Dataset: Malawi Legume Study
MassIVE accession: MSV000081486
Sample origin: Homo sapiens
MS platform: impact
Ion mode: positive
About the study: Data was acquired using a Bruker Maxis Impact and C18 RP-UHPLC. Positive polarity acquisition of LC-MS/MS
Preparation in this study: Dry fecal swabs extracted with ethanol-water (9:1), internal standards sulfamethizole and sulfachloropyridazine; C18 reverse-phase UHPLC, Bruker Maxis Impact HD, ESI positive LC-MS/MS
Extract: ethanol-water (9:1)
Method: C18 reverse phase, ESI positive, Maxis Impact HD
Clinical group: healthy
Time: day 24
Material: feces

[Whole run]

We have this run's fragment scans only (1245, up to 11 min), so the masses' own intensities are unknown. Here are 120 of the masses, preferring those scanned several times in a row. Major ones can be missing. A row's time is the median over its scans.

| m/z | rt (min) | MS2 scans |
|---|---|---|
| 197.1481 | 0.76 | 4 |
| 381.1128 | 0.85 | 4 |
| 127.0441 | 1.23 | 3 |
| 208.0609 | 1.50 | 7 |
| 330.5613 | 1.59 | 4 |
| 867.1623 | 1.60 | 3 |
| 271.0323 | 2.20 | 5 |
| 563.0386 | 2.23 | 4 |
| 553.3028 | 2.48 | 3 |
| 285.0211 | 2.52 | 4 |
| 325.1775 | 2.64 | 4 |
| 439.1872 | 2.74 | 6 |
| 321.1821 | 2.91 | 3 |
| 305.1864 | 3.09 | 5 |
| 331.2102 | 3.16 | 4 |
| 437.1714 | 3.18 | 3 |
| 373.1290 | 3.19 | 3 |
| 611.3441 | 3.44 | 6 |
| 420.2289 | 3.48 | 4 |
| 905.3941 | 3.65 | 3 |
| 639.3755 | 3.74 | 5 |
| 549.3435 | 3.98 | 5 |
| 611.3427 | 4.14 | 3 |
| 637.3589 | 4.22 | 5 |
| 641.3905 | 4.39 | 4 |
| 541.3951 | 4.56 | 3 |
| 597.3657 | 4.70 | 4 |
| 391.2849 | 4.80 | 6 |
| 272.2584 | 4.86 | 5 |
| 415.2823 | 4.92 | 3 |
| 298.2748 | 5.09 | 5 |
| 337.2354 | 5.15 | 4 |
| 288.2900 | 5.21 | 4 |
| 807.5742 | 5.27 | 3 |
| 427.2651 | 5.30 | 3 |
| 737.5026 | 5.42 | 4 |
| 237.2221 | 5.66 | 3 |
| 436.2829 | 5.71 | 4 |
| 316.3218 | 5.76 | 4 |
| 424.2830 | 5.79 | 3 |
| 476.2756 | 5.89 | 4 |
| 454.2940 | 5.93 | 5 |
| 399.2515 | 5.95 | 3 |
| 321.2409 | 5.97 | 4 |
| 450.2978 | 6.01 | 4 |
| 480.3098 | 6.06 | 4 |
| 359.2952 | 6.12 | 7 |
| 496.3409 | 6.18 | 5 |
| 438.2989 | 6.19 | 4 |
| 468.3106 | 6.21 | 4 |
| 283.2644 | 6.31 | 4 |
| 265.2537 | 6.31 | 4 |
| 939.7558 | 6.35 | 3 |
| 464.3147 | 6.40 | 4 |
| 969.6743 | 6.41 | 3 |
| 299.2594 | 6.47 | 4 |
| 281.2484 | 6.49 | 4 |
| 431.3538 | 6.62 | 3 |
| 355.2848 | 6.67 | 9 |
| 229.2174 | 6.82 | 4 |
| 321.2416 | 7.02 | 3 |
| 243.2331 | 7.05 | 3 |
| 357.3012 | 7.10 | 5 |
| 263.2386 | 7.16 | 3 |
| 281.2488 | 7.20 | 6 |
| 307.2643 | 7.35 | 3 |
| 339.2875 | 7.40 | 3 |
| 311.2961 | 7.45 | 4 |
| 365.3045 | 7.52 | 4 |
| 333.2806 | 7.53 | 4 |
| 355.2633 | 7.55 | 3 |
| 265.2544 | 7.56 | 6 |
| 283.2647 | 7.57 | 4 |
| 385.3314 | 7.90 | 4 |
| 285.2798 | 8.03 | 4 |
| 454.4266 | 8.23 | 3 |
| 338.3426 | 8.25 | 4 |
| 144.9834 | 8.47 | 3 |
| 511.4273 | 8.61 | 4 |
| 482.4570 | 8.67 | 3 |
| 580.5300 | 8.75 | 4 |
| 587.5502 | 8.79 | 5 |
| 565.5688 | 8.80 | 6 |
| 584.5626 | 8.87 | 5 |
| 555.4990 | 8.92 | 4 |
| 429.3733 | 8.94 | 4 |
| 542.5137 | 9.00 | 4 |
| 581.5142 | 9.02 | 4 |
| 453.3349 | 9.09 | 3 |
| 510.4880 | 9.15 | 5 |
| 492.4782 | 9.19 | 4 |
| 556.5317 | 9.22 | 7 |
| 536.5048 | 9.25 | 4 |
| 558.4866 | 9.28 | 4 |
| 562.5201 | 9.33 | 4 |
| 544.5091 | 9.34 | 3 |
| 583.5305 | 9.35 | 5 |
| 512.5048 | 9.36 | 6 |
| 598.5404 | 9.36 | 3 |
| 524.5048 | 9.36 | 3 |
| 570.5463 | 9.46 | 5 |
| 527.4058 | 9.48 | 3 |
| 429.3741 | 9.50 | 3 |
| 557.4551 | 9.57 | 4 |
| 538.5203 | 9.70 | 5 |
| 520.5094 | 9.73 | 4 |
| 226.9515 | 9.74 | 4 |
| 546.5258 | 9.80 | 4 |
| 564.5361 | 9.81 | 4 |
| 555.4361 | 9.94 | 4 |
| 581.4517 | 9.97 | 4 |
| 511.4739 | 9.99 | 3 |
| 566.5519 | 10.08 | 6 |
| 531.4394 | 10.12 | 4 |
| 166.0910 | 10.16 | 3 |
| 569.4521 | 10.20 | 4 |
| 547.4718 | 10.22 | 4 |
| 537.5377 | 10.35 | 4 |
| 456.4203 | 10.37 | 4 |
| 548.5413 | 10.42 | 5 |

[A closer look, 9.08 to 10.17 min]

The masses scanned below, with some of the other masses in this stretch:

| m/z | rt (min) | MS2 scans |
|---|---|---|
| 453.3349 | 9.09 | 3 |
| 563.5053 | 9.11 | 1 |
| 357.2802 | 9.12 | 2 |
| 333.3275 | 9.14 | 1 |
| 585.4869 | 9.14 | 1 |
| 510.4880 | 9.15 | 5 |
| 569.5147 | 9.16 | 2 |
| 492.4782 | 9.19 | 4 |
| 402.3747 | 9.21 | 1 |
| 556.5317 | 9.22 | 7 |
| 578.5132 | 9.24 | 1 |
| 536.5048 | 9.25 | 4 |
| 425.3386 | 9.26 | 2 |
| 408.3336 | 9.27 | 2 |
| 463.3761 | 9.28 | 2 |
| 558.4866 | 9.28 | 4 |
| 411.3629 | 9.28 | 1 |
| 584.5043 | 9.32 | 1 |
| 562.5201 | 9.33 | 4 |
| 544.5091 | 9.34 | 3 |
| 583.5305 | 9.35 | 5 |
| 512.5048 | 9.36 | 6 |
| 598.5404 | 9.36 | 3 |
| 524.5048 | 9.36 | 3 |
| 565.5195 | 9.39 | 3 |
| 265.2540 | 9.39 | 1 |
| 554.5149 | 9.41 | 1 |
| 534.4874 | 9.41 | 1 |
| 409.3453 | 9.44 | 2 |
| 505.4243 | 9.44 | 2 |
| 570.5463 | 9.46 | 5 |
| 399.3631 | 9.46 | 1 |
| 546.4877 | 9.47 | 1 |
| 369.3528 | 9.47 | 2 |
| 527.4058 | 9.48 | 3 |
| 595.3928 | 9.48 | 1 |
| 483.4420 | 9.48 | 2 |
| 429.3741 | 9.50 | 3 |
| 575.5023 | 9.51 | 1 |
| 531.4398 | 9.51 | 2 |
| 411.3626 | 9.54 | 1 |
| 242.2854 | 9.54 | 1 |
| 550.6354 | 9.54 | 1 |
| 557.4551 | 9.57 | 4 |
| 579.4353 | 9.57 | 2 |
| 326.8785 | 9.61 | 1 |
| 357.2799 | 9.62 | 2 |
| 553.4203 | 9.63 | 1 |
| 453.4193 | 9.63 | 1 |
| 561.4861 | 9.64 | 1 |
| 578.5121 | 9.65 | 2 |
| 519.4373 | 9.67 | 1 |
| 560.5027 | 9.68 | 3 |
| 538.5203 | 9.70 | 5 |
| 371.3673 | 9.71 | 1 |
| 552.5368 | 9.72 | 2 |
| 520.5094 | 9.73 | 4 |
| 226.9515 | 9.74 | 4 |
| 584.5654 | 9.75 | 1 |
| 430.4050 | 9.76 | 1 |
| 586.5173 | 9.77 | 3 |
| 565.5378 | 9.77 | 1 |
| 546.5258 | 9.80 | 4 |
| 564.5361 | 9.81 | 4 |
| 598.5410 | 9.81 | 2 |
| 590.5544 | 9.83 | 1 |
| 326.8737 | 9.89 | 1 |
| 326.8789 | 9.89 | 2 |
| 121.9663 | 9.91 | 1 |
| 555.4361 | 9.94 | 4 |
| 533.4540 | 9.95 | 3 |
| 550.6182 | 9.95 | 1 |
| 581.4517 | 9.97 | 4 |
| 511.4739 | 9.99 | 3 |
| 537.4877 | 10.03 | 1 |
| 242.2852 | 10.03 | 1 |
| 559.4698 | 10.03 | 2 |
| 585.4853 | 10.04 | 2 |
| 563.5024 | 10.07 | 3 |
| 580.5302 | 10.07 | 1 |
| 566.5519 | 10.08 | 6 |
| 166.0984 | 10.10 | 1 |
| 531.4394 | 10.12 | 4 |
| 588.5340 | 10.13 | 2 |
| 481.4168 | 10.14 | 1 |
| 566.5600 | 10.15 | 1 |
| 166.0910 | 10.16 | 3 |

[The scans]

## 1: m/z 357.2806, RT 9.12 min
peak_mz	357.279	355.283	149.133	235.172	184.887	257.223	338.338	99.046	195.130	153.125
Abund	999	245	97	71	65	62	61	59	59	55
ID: Small ions: 149.133 C11H17+.

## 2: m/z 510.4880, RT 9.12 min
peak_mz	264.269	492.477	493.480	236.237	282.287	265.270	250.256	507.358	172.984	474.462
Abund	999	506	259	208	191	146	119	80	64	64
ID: Likely the lipid Cer 32:1;O2 (C32H63NO3, [M+H]+).
Peak formulas, by exact mass:
  236.237 = C16H30N+
  264.269 = C18H34N+
  492.477 = C32H62NO2+

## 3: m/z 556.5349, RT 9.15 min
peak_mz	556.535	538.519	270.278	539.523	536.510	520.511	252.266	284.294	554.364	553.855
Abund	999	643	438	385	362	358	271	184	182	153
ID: Not annotated.

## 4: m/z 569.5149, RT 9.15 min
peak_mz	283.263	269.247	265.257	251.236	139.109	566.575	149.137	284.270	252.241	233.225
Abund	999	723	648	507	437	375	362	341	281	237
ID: Best ion formula, uncertain: C35H69O5+.

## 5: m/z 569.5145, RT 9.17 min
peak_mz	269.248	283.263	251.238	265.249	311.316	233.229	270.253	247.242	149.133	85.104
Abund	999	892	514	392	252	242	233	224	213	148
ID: The ion is C35H69O5+.
Peak formulas, by exact mass:
  149.133 = C11H17+
  247.242 = C18H31+
  251.238 = C17H31O+
  269.248 = C17H33O2+
  283.263 = C18H35O2+

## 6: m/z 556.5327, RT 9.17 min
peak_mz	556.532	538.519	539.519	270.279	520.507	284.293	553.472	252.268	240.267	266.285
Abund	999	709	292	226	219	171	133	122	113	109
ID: The ion is C34H70NO4+. This scan alone may not settle the call.

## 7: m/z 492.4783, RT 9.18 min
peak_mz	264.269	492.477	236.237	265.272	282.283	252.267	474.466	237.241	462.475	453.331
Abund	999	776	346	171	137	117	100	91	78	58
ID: Comes out with scan 2, and the two masses fit one molecule, C32H63NO3, as [M+H]+ there and [M+H-H2O]+ here. So this ion is probably C32H62NO2+.
Peak formulas, by exact mass:
  236.237 = C16H30N+
  264.269 = C18H34N+
  474.466 = C32H60NO+
  492.477 = C32H62NO2+ precursor

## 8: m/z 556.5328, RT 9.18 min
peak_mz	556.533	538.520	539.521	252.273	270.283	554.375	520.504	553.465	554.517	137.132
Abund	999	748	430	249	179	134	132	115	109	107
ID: A weak lead: Cer 34:0;O3, C34H69NO4, [M+H]+.

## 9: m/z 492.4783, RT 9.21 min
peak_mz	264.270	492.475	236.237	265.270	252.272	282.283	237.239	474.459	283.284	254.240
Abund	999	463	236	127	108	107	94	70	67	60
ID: Comes out with scan 2, and together they fit one molecule, C32H63NO3, as [M+H]+ there and [M+H-H2O]+ here. So this ion is probably C32H62NO2+.
Peak formulas, by exact mass:
  236.237 = C16H30N+
  264.270 = C18H34N+
  492.475 = C32H62NO2+ precursor

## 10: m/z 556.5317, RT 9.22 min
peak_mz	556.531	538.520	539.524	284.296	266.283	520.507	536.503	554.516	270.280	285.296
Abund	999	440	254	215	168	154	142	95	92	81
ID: The ion is C34H70NO4+. This scan alone may not settle the call.

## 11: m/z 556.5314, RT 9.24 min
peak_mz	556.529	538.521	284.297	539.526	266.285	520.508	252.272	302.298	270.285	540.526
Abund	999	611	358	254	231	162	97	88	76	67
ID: Likely the lipid Cer 34:0;O3 (C34H69NO4, [M+H]+).
Peak formulas, by exact mass:
  266.285 = C18H36N+
  284.297 = C18H38NO+
  302.298 = C22H38+•
  520.508 = C34H66NO2+
  538.521 = C34H68NO3+
  556.529 = C34H70NO4+ precursor

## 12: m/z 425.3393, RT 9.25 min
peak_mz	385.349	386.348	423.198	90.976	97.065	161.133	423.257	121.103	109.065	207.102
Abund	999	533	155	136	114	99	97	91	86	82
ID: Small ions: 161.133 C12H17+, 109.065 C7H9O+.

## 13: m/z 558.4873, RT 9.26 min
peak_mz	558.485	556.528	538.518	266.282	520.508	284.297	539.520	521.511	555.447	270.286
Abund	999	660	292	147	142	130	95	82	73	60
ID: The ion is C34H65NNaO3+. Another ion of the same compound would help confirm this.

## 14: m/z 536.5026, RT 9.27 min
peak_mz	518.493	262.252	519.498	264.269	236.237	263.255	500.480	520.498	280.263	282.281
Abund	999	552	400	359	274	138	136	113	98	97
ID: Level 3: Cer 34:2;O2 | C34H65NO3 | [M+H]+. Sum composition; the individual chains are not resolved.
Peak formulas, by exact mass:
  236.237 = C16H30N+
  262.252 = C18H32N+
  264.269 = C18H34N+
  282.281 = C18H36NO+
  518.493 = C34H64NO2+

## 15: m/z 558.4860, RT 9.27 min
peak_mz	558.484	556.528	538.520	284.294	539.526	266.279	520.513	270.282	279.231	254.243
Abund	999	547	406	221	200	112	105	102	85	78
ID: Comes out with scan 14, and together they fit one molecule, C34H65NO3, as [M+H]+ there and [M+Na]+ here. The ion is then C34H65NNaO3+.

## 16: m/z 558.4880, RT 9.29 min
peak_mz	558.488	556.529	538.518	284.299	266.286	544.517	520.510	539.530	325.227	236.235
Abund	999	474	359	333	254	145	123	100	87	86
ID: Comes out with scan 14, and the two masses fit one molecule, C34H65NO3, as [M+H]+ there and [M+Na]+ here. That would make the ion C34H65NNaO3+.

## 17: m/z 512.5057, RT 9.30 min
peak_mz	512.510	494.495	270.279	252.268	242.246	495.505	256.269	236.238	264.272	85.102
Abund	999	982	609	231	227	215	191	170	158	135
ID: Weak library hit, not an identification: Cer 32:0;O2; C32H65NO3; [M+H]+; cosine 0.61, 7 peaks. Formula candidates: C32H66NO3+, score 0.95. If right, neutral C32H65NO3, [M+H]+. Assuming C32H66NO3+: assigned ions: 494.495 C32H64NO2+, 270.279 C17H36NO+, 252.268 C17H34N+, 236.238 C16H30N+, 85.102 C6H13+. Losses from the precursor: H2O to 494.495.

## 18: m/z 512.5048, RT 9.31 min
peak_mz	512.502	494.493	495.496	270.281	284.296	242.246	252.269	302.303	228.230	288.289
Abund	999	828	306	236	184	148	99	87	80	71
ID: The ion is C32H66NO3+. This scan alone may not settle the call.
Peak formulas, by exact mass:
  252.269 = C17H34N+
  270.281 = C17H36NO+
  284.296 = C18H38NO+
  494.493 = C32H64NO2+
  512.502 = C32H66NO3+ precursor

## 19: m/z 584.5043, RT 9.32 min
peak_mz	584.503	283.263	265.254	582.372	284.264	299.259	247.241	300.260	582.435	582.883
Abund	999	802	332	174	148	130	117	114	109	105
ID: Lipid Cer 36:3;O2 (C36H67NO3, [M+Na]+); chains and positions are not fixed. Another ion of the same compound would help confirm this.
Peak formulas, by exact mass:
  265.254 = C18H33O+
  283.263 = C18H35O2+
  299.259 = C18H35O3+
  584.503 = C36H67NNaO3+ precursor

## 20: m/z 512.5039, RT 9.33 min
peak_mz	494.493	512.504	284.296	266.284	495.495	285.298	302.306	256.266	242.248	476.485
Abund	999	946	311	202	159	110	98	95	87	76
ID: Ion C32H66NO3+, likely [M+H]+ of C32H65NO3; structure open. Class: Sphingolipids.
Peak formulas, by exact mass:
  242.248 = C15H32NO+
  266.284 = C18H36N+
  284.296 = C18H38NO+
  302.306 = C18H40NO2+
  476.485 = C32H62NO+
  494.493 = C32H64NO2+
  512.504 = C32H66NO3+ precursor

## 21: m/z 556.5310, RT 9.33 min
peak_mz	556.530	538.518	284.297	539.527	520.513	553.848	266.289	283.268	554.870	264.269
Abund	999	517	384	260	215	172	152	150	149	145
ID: Ion C34H70NO4+, likely [M+H]+ of C34H69NO4; structure open.

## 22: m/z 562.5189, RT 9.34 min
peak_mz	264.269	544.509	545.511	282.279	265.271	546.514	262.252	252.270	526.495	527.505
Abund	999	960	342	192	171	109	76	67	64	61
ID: Elutes with scan 19, and the two masses fit one molecule, C36H67NO3, as [M+Na]+ there and [M+H]+ here. Lipid: Cer 18:1;O2/18:2 (C36H67NO3, [M+H]+). Double-bond positions are not determined.
Peak formulas, by exact mass:
  252.270 = C17H34N+
  264.269 = C18H34N+
  282.279 = C18H36NO+
  544.509 = C36H66NO2+

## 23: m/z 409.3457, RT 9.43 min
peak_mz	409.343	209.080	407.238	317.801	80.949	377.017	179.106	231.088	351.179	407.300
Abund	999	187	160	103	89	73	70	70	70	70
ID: The ion is C27H46NaO+. Another ion of the same compound would help confirm this.

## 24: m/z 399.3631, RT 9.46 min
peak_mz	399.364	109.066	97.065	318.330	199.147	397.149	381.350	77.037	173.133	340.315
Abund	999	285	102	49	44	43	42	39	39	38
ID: The ion is C28H47O+. Class: Steroids and steroid derivatives.
Peak formulas, by exact mass:
  97.065 = C6H9O+
  109.066 = C7H9O+
  173.133 = C13H17+
  340.315 = C25H40+•
  399.364 = C28H47O+ precursor
Possible structures for C28H46O [M+H]+ (probability):
  CCC(C)CCCC(C)C1CCC2C3CCC4=CC(=O)CCC4(C)C3CCC12C: 0.21
  Dihydrotachysterol, CC1CCC(O)CC1=CC=C1CCCC2(C)C1CCC2C(C)C=CC(C)C(C)C: 0.07
  CCC(CCCC(C)C)C1CCC2C3CCC4=CC(=O)CCC4(C)C3CCC12C: 0.06
  campest-4-en-3-one, CC(C)C(C)CCC(C)C1CCC2C3CCC4=CC(=O)CCC4(C)C3CCC12C: 0.06
  CC(C)CCCC(C)C1CCC2C3C(C)CC4=CC(=O)CCC4(C)C3CCC12C: 0.04
  none of these: 0.56

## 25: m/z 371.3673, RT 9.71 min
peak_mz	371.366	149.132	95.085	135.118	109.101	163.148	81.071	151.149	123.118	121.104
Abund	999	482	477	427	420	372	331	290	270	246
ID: The ion is C27H47+. Class: Steroids and steroid derivatives.
Peak formulas, by exact mass:
  81.071 = C6H9+
  95.085 = C7H11+
  109.101 = C8H13+
  123.118 = C9H15+
  135.118 = C10H15+
  149.132 = C11H17+
  151.149 = C11H19+
  163.148 = C12H19+
  371.366 = C27H47+ precursor

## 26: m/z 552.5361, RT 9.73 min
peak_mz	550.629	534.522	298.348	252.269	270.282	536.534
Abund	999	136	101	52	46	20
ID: Best ion formula, uncertain: C35H70NO3+. Much of the strong signal is not assigned to this ion.

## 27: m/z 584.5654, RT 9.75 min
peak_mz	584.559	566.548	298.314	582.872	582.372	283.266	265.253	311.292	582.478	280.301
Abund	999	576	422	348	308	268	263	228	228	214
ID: The ion is C36H74NO4+. This scan alone may not settle the call.

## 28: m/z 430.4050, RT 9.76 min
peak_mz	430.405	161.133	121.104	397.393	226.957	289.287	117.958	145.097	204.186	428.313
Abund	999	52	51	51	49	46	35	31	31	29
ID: Best ion formula, uncertain: C29H52NO+.

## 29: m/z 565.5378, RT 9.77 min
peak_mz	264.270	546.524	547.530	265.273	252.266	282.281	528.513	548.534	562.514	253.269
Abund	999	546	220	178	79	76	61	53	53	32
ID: A weak lead: Cer 36:2;O2, C36H69NO3, [M+H]+. The selected precursor is its M+1 isotope peak.

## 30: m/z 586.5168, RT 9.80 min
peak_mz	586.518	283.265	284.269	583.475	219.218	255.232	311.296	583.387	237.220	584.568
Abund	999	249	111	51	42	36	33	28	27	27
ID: A weak lead: Cer 36:2;O2, C36H69NO3, [M+Na]+. Another ion of the same compound would help confirm this.
Peak formulas, by exact mass:
  237.220 = C14H30NaO+
  255.232 = C16H31O2+
  283.265 = C18H35O2+
  311.296 = C20H39O2+
  586.518 = C36H69NNaO3+ precursor

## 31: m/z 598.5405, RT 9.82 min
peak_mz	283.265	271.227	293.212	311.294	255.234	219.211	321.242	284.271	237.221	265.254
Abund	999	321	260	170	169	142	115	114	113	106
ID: Ion C36H72NO5+, likely [M+NH4]+ of C36H68O5; structure open. This scan alone may not settle the call.
Peak formulas, by exact mass:
  219.211 = C16H27+
  237.221 = C16H29O+
  265.254 = C18H33O+
  271.227 = C16H31O3+
  283.265 = C18H35O2+
  293.212 = C18H29O3+
  311.294 = C20H39O2+
  321.242 = C20H33O3+

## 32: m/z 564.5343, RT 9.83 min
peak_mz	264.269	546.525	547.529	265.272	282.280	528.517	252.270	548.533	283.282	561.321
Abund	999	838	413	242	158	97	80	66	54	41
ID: Comes out with scan 30, and together they fit one molecule, C36H69NO3, as [M+Na]+ there and [M+H]+ here. Cer 18:1;O2/18:1, C36H69NO3, [M+H]+; ceramide by its class-specific fragments.
Peak formulas, by exact mass:
  252.270 = C17H34N+
  264.269 = C18H34N+
  282.280 = C18H36NO+
  528.517 = C36H66NO+
  546.525 = C36H68NO2+

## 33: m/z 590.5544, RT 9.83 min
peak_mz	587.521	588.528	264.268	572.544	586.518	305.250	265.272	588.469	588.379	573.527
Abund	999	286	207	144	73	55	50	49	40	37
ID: Best ion formula, uncertain: C38H72NO3+. This scan alone may not settle the call. Much of the strong signal is not assigned to this ion.

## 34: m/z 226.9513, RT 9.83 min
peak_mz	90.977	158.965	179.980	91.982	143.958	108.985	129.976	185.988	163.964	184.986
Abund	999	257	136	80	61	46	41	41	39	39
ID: Reads as salt cluster ion.

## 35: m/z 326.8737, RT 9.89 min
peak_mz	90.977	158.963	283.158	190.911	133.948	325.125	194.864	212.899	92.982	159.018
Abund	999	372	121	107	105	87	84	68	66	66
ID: Reads as inorganic or metal-containing ion. This scan alone may not settle the call.

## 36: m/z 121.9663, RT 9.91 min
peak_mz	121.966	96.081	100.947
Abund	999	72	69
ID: Reads as inorganic or metal-containing ion. This scan alone may not settle the call.

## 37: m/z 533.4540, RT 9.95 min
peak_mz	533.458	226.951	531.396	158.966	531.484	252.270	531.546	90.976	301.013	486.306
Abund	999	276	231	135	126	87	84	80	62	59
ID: The ion is C32H62NaO4+. Another ion of the same compound would help confirm this.

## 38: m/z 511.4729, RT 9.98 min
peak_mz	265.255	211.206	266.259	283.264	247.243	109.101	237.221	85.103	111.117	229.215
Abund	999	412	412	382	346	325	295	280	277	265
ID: The ion is C32H63O4+.

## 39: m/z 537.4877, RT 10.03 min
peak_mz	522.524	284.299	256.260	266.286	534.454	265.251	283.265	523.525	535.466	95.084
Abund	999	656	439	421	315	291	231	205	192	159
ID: Best ion formula, uncertain: C34H65O4+. This scan alone may not settle the call. Much of the strong signal is not assigned to this ion.

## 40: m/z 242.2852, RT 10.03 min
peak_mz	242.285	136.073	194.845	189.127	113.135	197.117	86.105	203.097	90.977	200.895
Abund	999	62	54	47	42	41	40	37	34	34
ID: Best ion formula, uncertain: C16H36N+.

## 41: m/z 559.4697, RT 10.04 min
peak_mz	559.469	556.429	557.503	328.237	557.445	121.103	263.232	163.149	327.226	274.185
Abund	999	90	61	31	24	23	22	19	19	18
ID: Small ions: 163.149 C12H19+.

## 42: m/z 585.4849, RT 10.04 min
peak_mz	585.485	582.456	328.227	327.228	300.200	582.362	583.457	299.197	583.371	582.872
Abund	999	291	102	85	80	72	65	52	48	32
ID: Best ion formula, uncertain: C36H66NaO4+. Another ion of the same compound would help confirm this.

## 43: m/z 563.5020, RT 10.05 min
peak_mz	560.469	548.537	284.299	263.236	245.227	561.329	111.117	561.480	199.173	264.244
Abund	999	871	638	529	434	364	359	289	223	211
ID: The ion is C36H67O4+. This scan alone may not settle the call. Much of the strong signal is not assigned to this ion.

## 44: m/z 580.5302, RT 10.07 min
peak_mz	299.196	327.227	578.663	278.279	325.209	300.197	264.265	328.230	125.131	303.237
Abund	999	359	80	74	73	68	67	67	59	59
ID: Best ion formula, uncertain: C36H70NO4+. This scan alone may not settle the call. Much of the strong signal is not assigned to this ion.

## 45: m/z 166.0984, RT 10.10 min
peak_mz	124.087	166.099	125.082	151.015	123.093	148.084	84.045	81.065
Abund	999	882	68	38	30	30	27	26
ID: Ion C8H12N3O+, likely [M+H]+ of C8H11N3O; structure open.
Peak formulas, by exact mass:
  124.087 = C6H10N3+
  166.099 = C8H12N3O+ precursor
Possible structures for C8H11N3O [M+H]+ (probability):
  N-(2,4-diaminophenyl)acetamide, CC(=O)Nc1ccc(N)cc1N: 0.06
  CC(=O)Nc1ccc(C)c(N)n1 (in silico): 0.05
  CC(=O)Nc1nc(N)ccc1C (in silico): 0.04
  CC(=O)Nc1cc(C)cc(N)n1 (in silico): 0.04
  none of these: 0.81

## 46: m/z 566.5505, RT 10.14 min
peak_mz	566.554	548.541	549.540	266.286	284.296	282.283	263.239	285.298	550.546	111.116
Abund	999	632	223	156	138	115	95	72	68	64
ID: Ion C36H72NO3+, likely [M+H]+ of C36H71NO3; structure open. This scan alone may not settle the call.
Peak formulas, by exact mass:
  111.116 = C8H15+
  263.239 = C18H31O+
  266.286 = C18H36N+
  284.296 = C18H38NO+
  548.541 = C36H70NO2+
  566.554 = C36H72NO3+ precursor

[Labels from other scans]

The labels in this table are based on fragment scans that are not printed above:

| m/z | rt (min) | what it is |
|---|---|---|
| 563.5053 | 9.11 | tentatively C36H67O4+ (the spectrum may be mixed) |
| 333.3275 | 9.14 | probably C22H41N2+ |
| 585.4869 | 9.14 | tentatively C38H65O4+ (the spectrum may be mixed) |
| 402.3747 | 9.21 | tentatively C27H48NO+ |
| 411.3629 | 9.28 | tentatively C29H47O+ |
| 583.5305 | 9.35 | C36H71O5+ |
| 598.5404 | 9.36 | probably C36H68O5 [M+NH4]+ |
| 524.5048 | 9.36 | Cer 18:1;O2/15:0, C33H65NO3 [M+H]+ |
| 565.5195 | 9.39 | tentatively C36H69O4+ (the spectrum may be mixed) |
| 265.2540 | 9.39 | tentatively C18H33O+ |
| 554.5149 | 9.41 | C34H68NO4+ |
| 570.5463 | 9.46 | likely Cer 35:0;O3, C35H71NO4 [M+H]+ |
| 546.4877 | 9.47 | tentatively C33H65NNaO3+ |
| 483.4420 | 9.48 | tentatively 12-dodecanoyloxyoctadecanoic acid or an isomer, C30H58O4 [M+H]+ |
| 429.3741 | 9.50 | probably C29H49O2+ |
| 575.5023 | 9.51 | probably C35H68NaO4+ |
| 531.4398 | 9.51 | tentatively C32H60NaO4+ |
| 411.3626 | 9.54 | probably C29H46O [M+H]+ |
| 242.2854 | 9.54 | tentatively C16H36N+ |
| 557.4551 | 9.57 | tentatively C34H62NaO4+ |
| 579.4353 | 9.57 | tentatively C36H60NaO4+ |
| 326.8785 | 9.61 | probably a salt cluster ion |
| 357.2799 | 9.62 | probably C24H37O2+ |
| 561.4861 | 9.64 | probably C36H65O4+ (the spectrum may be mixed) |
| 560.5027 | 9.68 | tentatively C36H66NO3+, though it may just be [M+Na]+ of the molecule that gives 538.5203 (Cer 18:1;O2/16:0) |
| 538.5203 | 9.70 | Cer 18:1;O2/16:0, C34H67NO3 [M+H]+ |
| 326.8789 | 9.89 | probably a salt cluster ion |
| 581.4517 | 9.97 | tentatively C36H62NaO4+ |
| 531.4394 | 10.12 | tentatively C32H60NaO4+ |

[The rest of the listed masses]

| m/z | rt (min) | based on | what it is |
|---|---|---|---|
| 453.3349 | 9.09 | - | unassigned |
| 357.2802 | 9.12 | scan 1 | unassigned |
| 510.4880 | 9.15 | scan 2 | likely Cer 32:1;O2, C32H63NO3 [M+H]+ |
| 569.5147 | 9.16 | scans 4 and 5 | tentatively C35H69O5+ |
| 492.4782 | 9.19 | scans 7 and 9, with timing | probably [M+H-H2O]+ of the molecule that gives 510.4880 (likely Cer 32:1;O2) |
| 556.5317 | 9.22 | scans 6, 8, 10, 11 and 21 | likely Cer 34:0;O3, C34H69NO4 [M+H]+ |
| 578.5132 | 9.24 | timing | probably [M+Na]+ of the molecule that gives 556.5317 (likely Cer 34:0;O3) |
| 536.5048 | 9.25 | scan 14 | Cer 34:2;O2, C34H65NO3 [M+H]+ |
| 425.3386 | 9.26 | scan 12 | unassigned |
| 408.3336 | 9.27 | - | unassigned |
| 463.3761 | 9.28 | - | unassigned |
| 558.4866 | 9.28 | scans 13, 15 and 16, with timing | probably [M+Na]+ of the molecule that gives 536.5048 (Cer 34:2;O2) |
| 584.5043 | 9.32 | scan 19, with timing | probably [M+Na]+ of the molecule that gives 562.5201 (Cer 18:1;O2/18:2) |
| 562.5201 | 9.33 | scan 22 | Cer 18:1;O2/18:2, C36H67NO3 [M+H]+ |
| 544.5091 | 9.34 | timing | probably [M+H-H2O]+ of the molecule that gives 562.5201 (Cer 18:1;O2/18:2) |
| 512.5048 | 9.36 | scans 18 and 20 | probably C32H65NO3 [M+H]+ |
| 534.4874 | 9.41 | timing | probably [M+Na]+ of the molecule that gives 512.5048 (C32H65NO3) |
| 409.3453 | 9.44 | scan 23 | probably C27H46NaO+ |
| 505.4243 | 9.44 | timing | probably [M+Na]+ of the molecule that gives 483.4420 (tentatively 12-dodecanoyloxyoctadecanoic acid or an isomer) |
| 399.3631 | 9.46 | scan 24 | C28H47O+ |
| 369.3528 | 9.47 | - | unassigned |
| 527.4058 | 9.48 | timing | probably [M+2Na-H]+ of the molecule that gives 483.4420 (tentatively 12-dodecanoyloxyoctadecanoic acid or an isomer) |
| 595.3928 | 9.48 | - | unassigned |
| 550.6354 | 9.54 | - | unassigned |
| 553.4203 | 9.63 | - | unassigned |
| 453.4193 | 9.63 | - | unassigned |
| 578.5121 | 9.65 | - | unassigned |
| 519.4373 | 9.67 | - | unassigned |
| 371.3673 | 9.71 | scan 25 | C27H47+ |
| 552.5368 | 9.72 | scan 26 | tentatively C35H70NO3+ (the spectrum may be mixed) |
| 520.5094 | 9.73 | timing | probably [M+H-H2O]+ of the molecule that gives 538.5203 (Cer 18:1;O2/16:0) |
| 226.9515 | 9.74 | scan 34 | probably a salt cluster ion |
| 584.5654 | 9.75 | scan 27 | probably C36H74NO4+ |
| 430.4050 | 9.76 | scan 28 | tentatively C29H52NO+ |
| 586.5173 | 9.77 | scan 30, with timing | probably [M+Na]+ of the molecule that gives 564.5361 (Cer 18:1;O2/18:1) |
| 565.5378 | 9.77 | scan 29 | perhaps an isotope peak of C36H70NO3+ |
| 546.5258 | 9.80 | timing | probably [M+H-H2O]+ of the molecule that gives 564.5361 (Cer 18:1;O2/18:1) |
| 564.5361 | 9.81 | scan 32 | Cer 18:1;O2/18:1, C36H69NO3 [M+H]+ |
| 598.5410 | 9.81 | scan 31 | probably C36H68O5 [M+NH4]+ |
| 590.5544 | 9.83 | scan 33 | tentatively C38H72NO3+ (the spectrum may be mixed) |
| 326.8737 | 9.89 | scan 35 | probably an inorganic or metal-containing ion |
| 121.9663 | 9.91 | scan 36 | probably an inorganic or metal-containing ion |
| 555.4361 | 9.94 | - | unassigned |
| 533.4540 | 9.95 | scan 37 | probably C32H62NaO4+ |
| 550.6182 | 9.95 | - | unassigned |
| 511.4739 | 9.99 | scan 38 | probably C32H63O4+ |
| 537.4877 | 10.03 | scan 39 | tentatively C34H65O4+ (the spectrum may be mixed) |
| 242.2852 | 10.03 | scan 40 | tentatively C16H36N+ |
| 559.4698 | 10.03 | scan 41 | unassigned |
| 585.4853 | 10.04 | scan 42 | tentatively C36H66NaO4+ |
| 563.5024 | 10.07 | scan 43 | probably C36H67O4+ (the spectrum may be mixed) |
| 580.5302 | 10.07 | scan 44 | tentatively C36H70NO4+ (the spectrum may be mixed) |
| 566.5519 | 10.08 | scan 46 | probably C36H71NO3 [M+H]+ |
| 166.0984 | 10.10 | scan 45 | probably C8H11N3O [M+H]+ |
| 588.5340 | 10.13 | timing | probably [M+Na]+ of the molecule that gives 566.5519 (C36H71NO3) |
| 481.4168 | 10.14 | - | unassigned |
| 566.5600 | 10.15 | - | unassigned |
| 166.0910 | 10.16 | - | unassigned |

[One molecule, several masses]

- At 9.15 min, 2 masses probably come from one molecule, likely Cer 32:1;O2 (C32H63NO3): 510.4880 [M+H]+ and 492.4782 [M+H-H2O]+.
- At 9.22 min, 2 masses probably come from one molecule, likely Cer 34:0;O3 (C34H69NO4): 556.5317 [M+H]+ and 578.5132 [M+Na]+.
- At 9.25 min, 2 masses probably come from one molecule, Cer 34:2;O2 (C34H65NO3): 536.5048 [M+H]+ and 558.4866 [M+Na]+.
- At 9.33 min, 3 masses probably come from one molecule, Cer 18:1;O2/18:2 (C36H67NO3): 562.5201 [M+H]+, 584.5043 [M+Na]+ and 544.5091 [M+H-H2O]+.
- At 9.36 min, 2 masses probably come from one molecule, C32H65NO3: 512.5048 [M+H]+ and 534.4874 [M+Na]+.
- At 9.48 min, 3 masses probably come from one molecule, tentatively 12-dodecanoyloxyoctadecanoic acid or an isomer (C30H58O4): 483.4420 [M+H]+, 505.4243 [M+Na]+ and 527.4058 [M+2Na-H]+.
- At 9.70 min, 2 masses probably come from one molecule, Cer 18:1;O2/16:0 (C34H67NO3): 538.5203 [M+H]+ and 520.5094 [M+H-H2O]+.
- At 9.81 min, 3 masses probably come from one molecule, Cer 18:1;O2/18:1 (C36H69NO3): 564.5361 [M+H]+, 586.5173 [M+Na]+ and 546.5258 [M+H-H2O]+.
- At 10.08 min, 2 masses probably come from one molecule, C36H71NO3: 566.5519 [M+H]+ and 588.5340 [M+Na]+.